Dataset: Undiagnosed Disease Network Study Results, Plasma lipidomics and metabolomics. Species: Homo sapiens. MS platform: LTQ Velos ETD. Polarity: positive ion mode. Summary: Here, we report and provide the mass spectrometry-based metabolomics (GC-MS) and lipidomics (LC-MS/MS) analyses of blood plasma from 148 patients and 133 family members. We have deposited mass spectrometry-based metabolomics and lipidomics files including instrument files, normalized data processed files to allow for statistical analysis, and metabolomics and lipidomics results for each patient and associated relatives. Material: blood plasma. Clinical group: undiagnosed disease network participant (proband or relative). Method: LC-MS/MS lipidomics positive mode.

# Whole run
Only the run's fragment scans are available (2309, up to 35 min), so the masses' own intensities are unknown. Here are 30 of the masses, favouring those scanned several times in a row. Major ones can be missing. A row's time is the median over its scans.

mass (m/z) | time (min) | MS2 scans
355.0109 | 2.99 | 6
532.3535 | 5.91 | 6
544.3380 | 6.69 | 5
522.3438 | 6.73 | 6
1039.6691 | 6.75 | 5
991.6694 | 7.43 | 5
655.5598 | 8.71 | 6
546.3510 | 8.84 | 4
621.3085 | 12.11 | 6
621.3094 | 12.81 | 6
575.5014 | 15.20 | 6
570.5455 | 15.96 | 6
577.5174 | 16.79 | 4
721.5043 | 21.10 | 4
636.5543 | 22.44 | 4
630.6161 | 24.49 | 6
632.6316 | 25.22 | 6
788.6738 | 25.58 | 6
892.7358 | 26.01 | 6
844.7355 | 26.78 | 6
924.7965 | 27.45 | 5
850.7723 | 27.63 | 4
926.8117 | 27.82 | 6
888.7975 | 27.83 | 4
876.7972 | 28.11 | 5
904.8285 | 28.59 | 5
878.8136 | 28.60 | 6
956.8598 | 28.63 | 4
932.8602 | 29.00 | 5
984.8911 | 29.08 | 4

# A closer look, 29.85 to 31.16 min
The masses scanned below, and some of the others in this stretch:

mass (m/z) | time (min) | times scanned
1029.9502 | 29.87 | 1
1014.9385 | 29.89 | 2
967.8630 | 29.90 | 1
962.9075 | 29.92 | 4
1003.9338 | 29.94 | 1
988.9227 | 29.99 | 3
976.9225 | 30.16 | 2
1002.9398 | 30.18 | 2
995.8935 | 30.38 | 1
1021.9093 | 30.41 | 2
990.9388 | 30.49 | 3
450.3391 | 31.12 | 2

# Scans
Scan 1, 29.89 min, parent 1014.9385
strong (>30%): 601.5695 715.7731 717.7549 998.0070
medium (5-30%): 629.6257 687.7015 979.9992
Ion formula probably C65H124NO6+.

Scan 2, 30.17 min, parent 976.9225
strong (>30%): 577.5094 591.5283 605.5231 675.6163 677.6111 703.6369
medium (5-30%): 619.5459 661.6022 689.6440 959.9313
Composition C62H122NO6+; not identified further.

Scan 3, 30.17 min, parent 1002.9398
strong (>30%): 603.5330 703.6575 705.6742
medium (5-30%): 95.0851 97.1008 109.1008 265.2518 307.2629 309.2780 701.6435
Level 3: TG 61:2 | C64H120O6 | [M+NH4]+.
Peaks:
  m/z 705.6742 C46H89O4+
  m/z 703.6575 C46H87O4+
  m/z 701.6435 C46H85O4+
  m/z 603.5330 C39H71O4+
  m/z 309.2780 C20H37O2+
  m/z 307.2629 C20H35O2+
  m/z 265.2518 C18H33O+
  m/z 109.1008 C8H13+
  m/z 97.1008 C7H13+
  m/z 95.0851 C7H11+

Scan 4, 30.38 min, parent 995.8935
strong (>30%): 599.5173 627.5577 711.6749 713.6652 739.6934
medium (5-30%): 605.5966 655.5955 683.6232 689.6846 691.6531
Ion formula probably C63H120NaO6+. This ion alone may not settle the call.

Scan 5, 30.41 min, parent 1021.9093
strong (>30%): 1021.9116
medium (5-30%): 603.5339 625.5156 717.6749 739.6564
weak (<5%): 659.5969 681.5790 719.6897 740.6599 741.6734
Likely formula C67H120O6 ([M+H]+, ion C67H121O6+).
Peaks:
  m/z 1021.9116 C67H121O6+ (precursor)
  m/z 741.6734 C49H89O4+
  m/z 739.6564 C49H87O4+
  m/z 719.6897 C47H91O4+
  m/z 717.6749 C47H89O4+
  m/z 681.5790 C45H77O4+
  m/z 659.5969 C43H79O4+
  m/z 625.5156 C41H69O4+
  m/z 603.5339 C39H71O4+

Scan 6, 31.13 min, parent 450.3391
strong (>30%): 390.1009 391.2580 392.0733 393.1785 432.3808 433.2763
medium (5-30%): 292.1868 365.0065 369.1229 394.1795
Ion formula probably C26H45N2O4+. What was isolated is the M+1 isotope of that ion.

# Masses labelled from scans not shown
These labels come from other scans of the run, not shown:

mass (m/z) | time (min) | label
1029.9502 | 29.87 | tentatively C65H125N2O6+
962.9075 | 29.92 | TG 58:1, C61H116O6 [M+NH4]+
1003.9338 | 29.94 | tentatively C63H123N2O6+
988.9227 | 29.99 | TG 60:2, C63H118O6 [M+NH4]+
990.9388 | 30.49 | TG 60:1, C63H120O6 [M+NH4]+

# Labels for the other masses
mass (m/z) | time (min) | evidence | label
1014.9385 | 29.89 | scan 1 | tentatively C65H124NO6+
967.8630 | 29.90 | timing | probably [M+Na]+ of the molecule that gives 962.9075 (TG 58:1)
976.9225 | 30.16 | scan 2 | probably C62H122NO6+
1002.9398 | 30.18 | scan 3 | TG 61:2, C64H120O6 [M+NH4]+
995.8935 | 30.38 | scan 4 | tentatively C63H120NaO6+
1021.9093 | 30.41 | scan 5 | probably C67H120O6 [M+H]+
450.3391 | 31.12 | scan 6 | perhaps an isotope peak of C26H45N2O4+

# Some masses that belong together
- At 29.92 min, 2 masses probably come from one molecule, TG 58:1 (C61H116O6): 962.9075 [M+NH4]+ and 967.8630 [M+Na]+.